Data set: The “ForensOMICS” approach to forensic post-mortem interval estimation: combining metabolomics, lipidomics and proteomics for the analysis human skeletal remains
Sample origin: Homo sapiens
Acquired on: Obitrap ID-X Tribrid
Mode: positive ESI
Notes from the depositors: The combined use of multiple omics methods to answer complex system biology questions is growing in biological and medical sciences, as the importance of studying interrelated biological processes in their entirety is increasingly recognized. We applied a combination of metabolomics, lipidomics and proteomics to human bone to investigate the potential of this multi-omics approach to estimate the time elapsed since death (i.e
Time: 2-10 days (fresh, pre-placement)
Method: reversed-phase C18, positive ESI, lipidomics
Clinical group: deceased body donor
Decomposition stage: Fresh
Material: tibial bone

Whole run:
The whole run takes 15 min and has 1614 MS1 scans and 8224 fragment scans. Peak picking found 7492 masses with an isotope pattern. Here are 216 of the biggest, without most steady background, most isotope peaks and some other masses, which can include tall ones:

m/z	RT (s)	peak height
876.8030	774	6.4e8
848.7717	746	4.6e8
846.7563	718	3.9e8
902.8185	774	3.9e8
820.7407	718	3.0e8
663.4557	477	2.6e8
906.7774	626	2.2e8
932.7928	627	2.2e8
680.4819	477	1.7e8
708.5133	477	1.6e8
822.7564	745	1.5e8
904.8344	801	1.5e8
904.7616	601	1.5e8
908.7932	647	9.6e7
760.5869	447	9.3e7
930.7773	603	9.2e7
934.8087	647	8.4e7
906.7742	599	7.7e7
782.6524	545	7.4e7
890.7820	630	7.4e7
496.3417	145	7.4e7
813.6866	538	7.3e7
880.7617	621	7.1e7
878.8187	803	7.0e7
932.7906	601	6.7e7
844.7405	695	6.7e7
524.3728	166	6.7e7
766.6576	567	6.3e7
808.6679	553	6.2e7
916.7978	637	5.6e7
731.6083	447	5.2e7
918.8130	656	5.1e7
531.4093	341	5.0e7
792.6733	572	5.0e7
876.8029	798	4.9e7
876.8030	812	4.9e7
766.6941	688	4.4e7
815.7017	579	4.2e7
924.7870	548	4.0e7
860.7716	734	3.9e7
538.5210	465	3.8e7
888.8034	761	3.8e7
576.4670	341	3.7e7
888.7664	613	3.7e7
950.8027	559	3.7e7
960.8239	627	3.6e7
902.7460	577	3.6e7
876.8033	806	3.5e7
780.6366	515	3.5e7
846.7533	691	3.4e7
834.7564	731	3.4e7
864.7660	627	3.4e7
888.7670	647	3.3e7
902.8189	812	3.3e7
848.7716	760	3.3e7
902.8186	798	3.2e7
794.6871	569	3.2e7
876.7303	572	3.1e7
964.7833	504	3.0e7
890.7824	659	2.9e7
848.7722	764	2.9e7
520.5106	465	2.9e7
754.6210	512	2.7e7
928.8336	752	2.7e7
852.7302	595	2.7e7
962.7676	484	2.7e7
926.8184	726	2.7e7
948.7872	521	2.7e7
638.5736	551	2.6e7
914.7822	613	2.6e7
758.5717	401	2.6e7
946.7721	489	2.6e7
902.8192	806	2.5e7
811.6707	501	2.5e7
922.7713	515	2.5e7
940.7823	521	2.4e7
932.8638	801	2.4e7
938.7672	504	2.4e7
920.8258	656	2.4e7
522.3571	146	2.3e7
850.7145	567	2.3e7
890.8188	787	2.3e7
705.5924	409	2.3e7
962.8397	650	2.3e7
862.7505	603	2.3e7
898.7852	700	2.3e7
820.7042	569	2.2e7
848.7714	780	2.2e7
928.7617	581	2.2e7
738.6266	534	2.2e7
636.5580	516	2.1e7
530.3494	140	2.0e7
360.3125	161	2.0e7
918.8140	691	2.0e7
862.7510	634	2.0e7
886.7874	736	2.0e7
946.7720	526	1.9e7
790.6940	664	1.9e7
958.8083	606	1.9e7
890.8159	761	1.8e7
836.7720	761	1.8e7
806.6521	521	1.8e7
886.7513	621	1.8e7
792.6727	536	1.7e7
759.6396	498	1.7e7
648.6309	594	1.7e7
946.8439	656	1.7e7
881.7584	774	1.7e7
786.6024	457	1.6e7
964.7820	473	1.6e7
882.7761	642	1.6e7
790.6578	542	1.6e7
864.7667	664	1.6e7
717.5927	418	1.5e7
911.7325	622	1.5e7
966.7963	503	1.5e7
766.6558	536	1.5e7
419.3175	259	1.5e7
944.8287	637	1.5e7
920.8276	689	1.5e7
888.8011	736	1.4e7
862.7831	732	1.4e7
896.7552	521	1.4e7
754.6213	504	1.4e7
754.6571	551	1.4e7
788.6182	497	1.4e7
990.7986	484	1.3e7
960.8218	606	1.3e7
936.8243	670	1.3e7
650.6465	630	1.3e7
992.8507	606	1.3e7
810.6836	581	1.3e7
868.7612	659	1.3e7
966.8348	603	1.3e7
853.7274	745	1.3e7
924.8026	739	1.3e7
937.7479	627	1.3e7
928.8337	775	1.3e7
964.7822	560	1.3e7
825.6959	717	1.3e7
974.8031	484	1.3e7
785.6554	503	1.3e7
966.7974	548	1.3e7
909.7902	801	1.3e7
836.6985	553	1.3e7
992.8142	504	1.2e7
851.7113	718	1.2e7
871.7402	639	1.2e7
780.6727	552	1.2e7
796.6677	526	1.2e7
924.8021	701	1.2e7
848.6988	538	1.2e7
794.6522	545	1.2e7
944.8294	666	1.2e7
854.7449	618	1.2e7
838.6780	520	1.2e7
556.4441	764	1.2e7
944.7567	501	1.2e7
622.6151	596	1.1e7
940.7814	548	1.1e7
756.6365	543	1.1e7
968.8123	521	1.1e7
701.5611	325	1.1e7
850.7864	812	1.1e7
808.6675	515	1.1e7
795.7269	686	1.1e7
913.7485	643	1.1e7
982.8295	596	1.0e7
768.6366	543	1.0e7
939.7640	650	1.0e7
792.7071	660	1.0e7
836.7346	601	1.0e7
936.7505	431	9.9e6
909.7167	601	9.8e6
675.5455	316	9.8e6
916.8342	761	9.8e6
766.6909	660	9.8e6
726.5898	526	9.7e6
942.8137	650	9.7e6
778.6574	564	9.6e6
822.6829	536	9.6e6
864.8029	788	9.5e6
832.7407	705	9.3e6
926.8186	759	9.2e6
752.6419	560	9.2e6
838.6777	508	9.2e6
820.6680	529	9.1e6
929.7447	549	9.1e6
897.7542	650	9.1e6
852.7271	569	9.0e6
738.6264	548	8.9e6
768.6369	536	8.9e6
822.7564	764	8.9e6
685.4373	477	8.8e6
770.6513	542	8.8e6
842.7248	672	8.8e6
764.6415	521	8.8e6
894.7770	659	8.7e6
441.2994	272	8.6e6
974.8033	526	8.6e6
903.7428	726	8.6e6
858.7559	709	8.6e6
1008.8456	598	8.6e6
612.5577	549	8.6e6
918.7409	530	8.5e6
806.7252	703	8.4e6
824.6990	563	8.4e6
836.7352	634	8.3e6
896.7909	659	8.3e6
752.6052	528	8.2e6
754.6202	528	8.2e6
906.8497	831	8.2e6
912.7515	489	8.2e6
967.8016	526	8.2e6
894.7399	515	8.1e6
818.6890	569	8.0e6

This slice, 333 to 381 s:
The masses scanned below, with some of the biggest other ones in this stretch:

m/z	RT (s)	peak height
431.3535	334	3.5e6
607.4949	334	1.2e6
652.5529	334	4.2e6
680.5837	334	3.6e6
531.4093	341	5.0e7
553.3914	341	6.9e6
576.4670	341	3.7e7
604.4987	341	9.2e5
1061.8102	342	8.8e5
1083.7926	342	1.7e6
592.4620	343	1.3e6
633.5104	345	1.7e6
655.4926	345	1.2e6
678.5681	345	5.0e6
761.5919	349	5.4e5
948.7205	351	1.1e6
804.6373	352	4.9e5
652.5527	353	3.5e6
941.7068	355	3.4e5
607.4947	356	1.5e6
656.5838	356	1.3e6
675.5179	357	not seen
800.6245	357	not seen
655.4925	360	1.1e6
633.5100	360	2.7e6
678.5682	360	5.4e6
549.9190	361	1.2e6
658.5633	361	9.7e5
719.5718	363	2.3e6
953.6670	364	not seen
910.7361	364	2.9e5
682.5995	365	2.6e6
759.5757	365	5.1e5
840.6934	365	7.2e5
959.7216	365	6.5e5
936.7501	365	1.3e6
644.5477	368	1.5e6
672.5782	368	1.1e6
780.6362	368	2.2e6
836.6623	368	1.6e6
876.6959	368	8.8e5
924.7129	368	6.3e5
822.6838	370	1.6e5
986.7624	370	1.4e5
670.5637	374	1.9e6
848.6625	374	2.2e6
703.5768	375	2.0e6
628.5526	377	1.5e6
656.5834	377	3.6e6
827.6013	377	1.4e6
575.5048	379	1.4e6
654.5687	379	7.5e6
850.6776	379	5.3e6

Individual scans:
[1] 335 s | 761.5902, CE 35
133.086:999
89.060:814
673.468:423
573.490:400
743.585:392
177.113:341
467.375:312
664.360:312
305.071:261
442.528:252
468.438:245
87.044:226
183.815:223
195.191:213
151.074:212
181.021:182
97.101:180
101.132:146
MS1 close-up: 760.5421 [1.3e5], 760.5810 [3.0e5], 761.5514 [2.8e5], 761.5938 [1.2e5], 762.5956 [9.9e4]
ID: Small ions: 101.132 C7H17+, 97.101 C7H13+, 89.060 C4H9O2+, 87.044 C4H7O2+. The spectrum may be mixed.

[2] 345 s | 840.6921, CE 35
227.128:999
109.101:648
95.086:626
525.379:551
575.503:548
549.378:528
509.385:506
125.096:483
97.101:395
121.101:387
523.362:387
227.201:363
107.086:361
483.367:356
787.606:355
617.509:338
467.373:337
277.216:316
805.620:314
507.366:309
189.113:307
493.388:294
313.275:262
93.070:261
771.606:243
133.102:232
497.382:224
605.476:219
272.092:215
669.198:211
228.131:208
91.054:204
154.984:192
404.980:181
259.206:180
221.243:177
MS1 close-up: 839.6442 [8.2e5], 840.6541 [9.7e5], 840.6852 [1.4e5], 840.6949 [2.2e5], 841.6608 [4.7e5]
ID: Small ions: 125.096 C8H13O+, 121.101 C9H13+, 109.101 C8H13+, 107.086 C8H11+, 97.101 C7H13+, 95.086 C7H11+, 93.070 C7H9+, 91.054 C7H7+. The spectrum may be mixed.

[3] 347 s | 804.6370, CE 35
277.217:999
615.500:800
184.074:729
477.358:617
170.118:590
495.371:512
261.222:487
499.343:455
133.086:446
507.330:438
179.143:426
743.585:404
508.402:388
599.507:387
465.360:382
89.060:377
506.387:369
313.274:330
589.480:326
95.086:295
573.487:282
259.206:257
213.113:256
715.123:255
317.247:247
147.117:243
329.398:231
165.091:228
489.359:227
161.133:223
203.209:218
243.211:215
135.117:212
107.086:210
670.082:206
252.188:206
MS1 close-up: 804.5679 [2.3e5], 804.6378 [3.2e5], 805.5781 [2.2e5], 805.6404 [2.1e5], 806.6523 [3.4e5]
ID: Small ions: 170.118 C9H16NO2+, 161.133 C12H17+, 147.117 C11H15+, 135.117 C10H15+, 107.086 C8H11+, 95.086 C7H11+, 89.060 C4H9O2+.

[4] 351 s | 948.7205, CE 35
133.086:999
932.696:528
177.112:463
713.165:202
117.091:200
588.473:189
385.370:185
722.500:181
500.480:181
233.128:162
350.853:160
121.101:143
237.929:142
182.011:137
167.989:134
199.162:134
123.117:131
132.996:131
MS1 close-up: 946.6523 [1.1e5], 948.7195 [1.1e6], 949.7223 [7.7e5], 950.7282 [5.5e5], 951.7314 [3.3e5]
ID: Small ions: 123.117 C9H15+, 121.101 C9H13+, 117.091 C6H13O2+.

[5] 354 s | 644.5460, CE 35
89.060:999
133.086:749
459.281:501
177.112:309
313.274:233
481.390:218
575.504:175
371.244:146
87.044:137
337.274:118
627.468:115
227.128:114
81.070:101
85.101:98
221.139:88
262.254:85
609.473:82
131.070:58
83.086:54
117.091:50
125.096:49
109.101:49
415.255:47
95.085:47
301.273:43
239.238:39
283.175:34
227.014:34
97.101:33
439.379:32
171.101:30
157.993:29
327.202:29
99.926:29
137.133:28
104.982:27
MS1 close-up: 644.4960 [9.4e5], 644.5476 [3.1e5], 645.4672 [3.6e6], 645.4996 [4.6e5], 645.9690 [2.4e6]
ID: Best ion formula, uncertain: C37H74NO7+. The spectrum may be mixed.
Fragment ions: 337.274 C21H37O3+; 313.274 C19H37O3+; 301.273 C18H37O3+; 262.254 C18H32N+; 227.128 C12H19O4+; 131.070 C6H11O3+; 125.096 C8H13O+; 117.091 C6H13O2+; 109.101 C8H13+; 95.085 C7H11+; 87.044 C4H7O2+; 85.101 C6H13+; 83.086 C6H11+; 81.070 C6H9+

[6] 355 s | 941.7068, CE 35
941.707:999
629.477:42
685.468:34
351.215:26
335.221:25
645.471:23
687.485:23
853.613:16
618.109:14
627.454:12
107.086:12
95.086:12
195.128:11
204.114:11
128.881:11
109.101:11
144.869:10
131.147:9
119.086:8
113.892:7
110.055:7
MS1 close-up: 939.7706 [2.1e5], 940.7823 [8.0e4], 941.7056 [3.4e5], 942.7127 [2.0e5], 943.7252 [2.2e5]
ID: Best ion formula, uncertain: C55H98NaO10+. The call may need more than this one scan. Confidence 0.69.
Fragment ions: 941.707 C55H98NaO10+ (precursor); 687.485 C41H67O8+; 685.468 C39H66NaO8+; 351.215 C18H32NaO5+; 204.114 C13H16O2+•; 119.086 C9H11+; 109.101 C8H13+; 107.086 C8H11+; 95.086 C7H11+

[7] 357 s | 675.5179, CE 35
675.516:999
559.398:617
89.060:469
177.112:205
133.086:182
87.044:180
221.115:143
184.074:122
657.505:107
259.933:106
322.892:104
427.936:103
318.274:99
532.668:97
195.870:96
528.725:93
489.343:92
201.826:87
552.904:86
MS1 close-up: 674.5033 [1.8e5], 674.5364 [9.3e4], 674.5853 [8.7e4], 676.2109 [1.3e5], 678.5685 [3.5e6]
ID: Best ion formula, uncertain: C39H72NaO7+.
Fragment ions: 675.516 C39H72NaO7+ (precursor); 657.505 C39H70NaO6+; 559.398 C32H56NaO6+; 221.115 C11H18NaO3+; 87.044 C4H7O2+

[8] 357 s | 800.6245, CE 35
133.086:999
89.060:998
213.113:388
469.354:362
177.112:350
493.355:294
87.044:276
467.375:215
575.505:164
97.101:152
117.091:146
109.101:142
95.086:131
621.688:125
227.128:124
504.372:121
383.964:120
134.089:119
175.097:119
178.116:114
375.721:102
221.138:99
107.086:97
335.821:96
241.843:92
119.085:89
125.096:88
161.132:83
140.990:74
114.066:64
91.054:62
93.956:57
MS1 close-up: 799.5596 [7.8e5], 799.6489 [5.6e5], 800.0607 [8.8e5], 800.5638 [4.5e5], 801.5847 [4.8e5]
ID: Small ions: 125.096 C8H13O+, 119.085 C9H11+, 117.091 C6H13O2+, 114.066 C4H8N3O+, 109.101 C8H13+, 107.086 C8H11+, 97.101 C7H13+, 95.086 C7H11+, 91.054 C7H7+, 89.060 C4H9O2+, 87.044 C4H7O2+.

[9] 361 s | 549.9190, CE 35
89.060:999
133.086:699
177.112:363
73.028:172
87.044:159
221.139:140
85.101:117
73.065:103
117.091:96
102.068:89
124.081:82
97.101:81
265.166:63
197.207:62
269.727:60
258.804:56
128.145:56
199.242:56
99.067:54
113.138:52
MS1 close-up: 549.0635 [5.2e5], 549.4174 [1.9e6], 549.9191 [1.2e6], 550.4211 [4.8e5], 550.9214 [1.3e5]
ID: Small ions: 117.091 C6H13O2+, 99.067 C3H7N4+, 97.101 C7H13+, 89.060 C4H9O2+, 87.044 C4H7O2+, 85.101 C6H13+, 73.065 C4H9O+, 73.028 C3H5O2+. The spectrum may be mixed.

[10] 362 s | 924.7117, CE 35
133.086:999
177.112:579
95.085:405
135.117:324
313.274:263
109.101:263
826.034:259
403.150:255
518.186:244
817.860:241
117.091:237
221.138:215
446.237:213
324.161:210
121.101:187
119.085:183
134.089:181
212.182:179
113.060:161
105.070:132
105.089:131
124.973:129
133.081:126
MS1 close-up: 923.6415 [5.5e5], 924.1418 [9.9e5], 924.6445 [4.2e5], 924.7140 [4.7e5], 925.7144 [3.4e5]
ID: Small ions: 135.117 C10H15+, 121.101 C9H13+, 119.085 C9H11+, 117.091 C6H13O2+, 113.060 C6H9O2+, 109.101 C8H13+, 105.070 C8H9+, 95.085 C7H11+. The spectrum may be mixed.

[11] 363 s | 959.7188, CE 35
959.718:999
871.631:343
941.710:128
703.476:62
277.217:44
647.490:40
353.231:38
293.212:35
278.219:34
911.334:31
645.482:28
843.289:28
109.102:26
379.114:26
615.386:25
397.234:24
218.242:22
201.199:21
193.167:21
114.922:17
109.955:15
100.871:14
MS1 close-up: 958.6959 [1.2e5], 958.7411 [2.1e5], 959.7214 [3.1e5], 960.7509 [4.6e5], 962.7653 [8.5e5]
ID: Best ion formula, uncertain: C55H100NaO11+. Confidence 0.50.
Fragment ions: 959.718 C55H100NaO11+ (precursor); 941.710 C55H98NaO10+; 871.631 C50H88NaO10+; 703.476 C39H68NaO9+; 647.490 C39H67O7+; 615.386 C34H56NaO8+; 397.234 C23H34NaO4+; 353.231 C18H34NaO5+; 293.212 C18H29O3+; 277.217 C18H29O2+; 109.102 C8H13+

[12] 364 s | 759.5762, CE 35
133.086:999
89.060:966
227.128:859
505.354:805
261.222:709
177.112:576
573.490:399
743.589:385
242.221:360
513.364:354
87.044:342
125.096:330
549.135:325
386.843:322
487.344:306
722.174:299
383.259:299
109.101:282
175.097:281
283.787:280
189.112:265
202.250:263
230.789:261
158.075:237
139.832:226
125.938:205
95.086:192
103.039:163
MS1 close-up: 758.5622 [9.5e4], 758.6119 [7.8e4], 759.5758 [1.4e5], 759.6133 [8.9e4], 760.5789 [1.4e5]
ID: Small ions: 125.096 C8H13O+, 109.101 C8H13+, 103.039 C4H7O3+, 95.086 C7H11+, 89.060 C4H9O2+, 87.044 C4H7O2+.

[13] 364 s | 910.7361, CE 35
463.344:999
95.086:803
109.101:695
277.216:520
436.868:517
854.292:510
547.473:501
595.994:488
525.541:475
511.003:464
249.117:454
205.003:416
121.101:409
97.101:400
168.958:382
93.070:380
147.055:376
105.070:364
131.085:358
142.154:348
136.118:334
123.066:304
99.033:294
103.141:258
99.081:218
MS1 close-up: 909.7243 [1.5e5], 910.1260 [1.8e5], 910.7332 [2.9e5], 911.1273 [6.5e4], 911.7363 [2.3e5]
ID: Small ions: 131.085 C10H11+, 121.101 C9H13+, 109.101 C8H13+, 105.070 C8H9+, 99.081 C6H11O+, 97.101 C7H13+, 95.086 C7H11+, 93.070 C7H9+.

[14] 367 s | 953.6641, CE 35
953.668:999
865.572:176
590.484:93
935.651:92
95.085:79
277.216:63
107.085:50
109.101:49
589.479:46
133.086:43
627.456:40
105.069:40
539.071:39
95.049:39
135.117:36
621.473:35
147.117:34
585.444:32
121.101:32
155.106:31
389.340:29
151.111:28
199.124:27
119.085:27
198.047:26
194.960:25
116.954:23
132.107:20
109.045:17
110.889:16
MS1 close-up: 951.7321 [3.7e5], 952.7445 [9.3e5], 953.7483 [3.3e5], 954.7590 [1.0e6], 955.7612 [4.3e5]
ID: Losses from the precursor: H2O to 935.651. Small ions: 147.117 C11H15+, 135.117 C10H15+, 121.101 C9H13+, 119.085 C9H11+, 109.101 C8H13+, 107.085 C8H11+, 105.069 C8H9+, 95.085 C7H11+, 95.049 C6H7O+.

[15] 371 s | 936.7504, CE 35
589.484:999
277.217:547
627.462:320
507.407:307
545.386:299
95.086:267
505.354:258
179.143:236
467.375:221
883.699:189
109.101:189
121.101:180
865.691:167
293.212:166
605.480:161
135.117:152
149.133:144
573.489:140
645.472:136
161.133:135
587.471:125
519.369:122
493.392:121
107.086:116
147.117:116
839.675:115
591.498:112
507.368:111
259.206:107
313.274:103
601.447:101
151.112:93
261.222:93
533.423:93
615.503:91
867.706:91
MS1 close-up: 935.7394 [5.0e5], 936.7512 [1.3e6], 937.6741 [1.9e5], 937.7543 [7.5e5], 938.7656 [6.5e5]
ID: Small ions: 161.133 C12H17+, 151.112 C10H15O+, 149.133 C11H17+, 147.117 C11H15+, 135.117 C10H15+, 121.101 C9H13+, 109.101 C8H13+, 107.086 C8H11+, 95.086 C7H11+.

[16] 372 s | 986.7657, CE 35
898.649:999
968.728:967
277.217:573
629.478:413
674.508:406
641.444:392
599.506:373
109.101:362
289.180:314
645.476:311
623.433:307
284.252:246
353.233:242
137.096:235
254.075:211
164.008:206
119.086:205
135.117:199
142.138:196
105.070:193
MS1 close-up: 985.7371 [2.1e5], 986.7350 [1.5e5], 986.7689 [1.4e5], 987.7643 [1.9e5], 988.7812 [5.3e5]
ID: Small ions: 137.096 C9H13O+, 135.117 C10H15+, 119.086 C9H11+, 109.101 C8H13+, 105.070 C8H9+. The spectrum may be mixed.

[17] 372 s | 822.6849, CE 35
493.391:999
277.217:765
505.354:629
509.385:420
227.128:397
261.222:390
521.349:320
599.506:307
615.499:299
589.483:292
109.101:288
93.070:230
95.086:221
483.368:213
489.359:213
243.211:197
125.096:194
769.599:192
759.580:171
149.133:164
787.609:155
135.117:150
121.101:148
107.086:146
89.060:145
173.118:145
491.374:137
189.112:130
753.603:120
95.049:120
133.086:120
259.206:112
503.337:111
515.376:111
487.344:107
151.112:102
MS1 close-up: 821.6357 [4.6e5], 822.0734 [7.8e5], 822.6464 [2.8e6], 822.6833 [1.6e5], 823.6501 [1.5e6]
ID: Small ions: 173.118 C9H17O3+, 151.112 C10H15O+, 149.133 C11H17+, 135.117 C10H15+, 125.096 C8H13O+, 121.101 C9H13+, 109.101 C8H13+, 107.086 C8H11+, 95.086 C7H11+, 95.049 C6H7O+, 93.070 C7H9+, 89.060 C4H9O2+. The spectrum may be mixed.

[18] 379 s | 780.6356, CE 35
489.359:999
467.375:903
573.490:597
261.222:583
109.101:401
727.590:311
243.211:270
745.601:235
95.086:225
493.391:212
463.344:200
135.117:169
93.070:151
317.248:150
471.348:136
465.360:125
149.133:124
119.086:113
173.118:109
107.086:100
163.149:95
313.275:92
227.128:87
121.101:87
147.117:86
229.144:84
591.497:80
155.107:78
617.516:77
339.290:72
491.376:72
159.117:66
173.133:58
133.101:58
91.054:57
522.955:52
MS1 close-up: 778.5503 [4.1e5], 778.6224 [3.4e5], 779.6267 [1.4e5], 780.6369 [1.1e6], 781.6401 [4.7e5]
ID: Best ion formula, uncertain: C46H86NO8+. A better scan would help confirm this. Confidence 0.78.
Fragment ions: 745.601 C46H81O7+; 727.590 C46H79O6+; 617.516 C39H69O5+; 591.497 C37H67O5+; 573.490 C37H65O4+; 493.391 C30H53O5+; 491.376 C30H51O5+; 467.375 C28H51O5+; 465.360 C28H49O5+; 463.344 C28H47O5+; 339.290 C21H39O3+; 317.248 C21H33O2+; 313.275 C19H37O3+; 261.222 C18H29O+; 243.211 C18H27+; 229.144 C12H21O4+; 227.128 C12H19O4+; 173.133 C13H17+; 173.118 C9H17O3+; 163.149 C12H19+; 159.117 C12H15+; 155.107 C9H15O2+; 149.133 C11H17+; 147.117 C11H15+; 135.117 C10H15+; 121.101 C9H13+; 119.086 C9H11+; 109.101 C8H13+; 107.086 C8H11+; 95.086 C7H11+; 93.070 C7H9+; 91.054 C7H7+

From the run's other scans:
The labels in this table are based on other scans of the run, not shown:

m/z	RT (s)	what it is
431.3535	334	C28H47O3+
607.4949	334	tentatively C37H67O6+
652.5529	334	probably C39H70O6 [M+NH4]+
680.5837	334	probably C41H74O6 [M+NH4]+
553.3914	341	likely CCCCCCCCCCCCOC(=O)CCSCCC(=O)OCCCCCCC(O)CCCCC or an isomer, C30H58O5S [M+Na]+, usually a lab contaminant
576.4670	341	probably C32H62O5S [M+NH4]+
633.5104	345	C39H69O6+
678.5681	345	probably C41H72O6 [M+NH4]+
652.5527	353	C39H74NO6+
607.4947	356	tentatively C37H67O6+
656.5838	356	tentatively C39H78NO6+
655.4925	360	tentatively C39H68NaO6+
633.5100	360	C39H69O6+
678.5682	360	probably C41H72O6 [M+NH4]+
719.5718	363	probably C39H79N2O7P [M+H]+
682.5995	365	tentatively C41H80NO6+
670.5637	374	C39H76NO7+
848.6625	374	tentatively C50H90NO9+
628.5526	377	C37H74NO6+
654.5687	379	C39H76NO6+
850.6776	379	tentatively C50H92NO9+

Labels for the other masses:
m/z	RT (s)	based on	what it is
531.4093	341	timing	probably [M+H]+ of the molecule that gives 553.3914 (likely CCCCCCCCCCCCOC(=O)CCSCCC(=O)OCCCCCCC(O)CCCCC or an isomer), usually a lab contaminant
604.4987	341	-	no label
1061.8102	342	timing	probably [2M+H]+ of the molecule that gives 553.3914 (likely CCCCCCCCCCCCOC(=O)CCSCCC(=O)OCCCCCCC(O)CCCCC or an isomer), usually a lab contaminant
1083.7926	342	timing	probably [2M+Na]+ of the molecule that gives 553.3914 (likely CCCCCCCCCCCCOC(=O)CCSCCC(=O)OCCCCCCC(O)CCCCC or an isomer), usually a lab contaminant
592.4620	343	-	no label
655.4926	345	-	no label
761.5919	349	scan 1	no label
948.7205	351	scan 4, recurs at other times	no label (perhaps background, or a peak's tail)
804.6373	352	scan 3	no label
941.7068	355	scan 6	tentatively C55H98NaO10+
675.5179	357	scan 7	tentatively C39H72NaO7+ (not in the survey scan, so doubtful)
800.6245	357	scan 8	no label
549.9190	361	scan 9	no label
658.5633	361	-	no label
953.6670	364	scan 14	no label
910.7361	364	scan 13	no label
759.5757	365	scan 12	no label
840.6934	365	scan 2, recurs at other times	no label (perhaps background, or a peak's tail)
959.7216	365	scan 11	tentatively C55H100NaO11+
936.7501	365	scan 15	no label
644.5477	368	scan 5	tentatively C37H74NO7+ (the spectrum may be mixed)
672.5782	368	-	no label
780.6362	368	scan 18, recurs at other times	tentatively C46H86NO8+ (perhaps background, or a peak's tail)
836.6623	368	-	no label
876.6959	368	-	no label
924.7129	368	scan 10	no label
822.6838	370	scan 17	no label
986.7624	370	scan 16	no label
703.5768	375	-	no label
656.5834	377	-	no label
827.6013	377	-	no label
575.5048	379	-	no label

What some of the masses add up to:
- At 341 s, 4 masses probably come from one molecule, likely CCCCCCCCCCCCOC(=O)CCSCCC(=O)OCCCCCCC(O)CCCCC or an isomer (C30H58O5S), usually a lab contaminant: 553.3914 [M+Na]+, 531.4093 [M+H]+, 1061.8102 [2M+H]+ and 1083.7926 [2M+Na]+.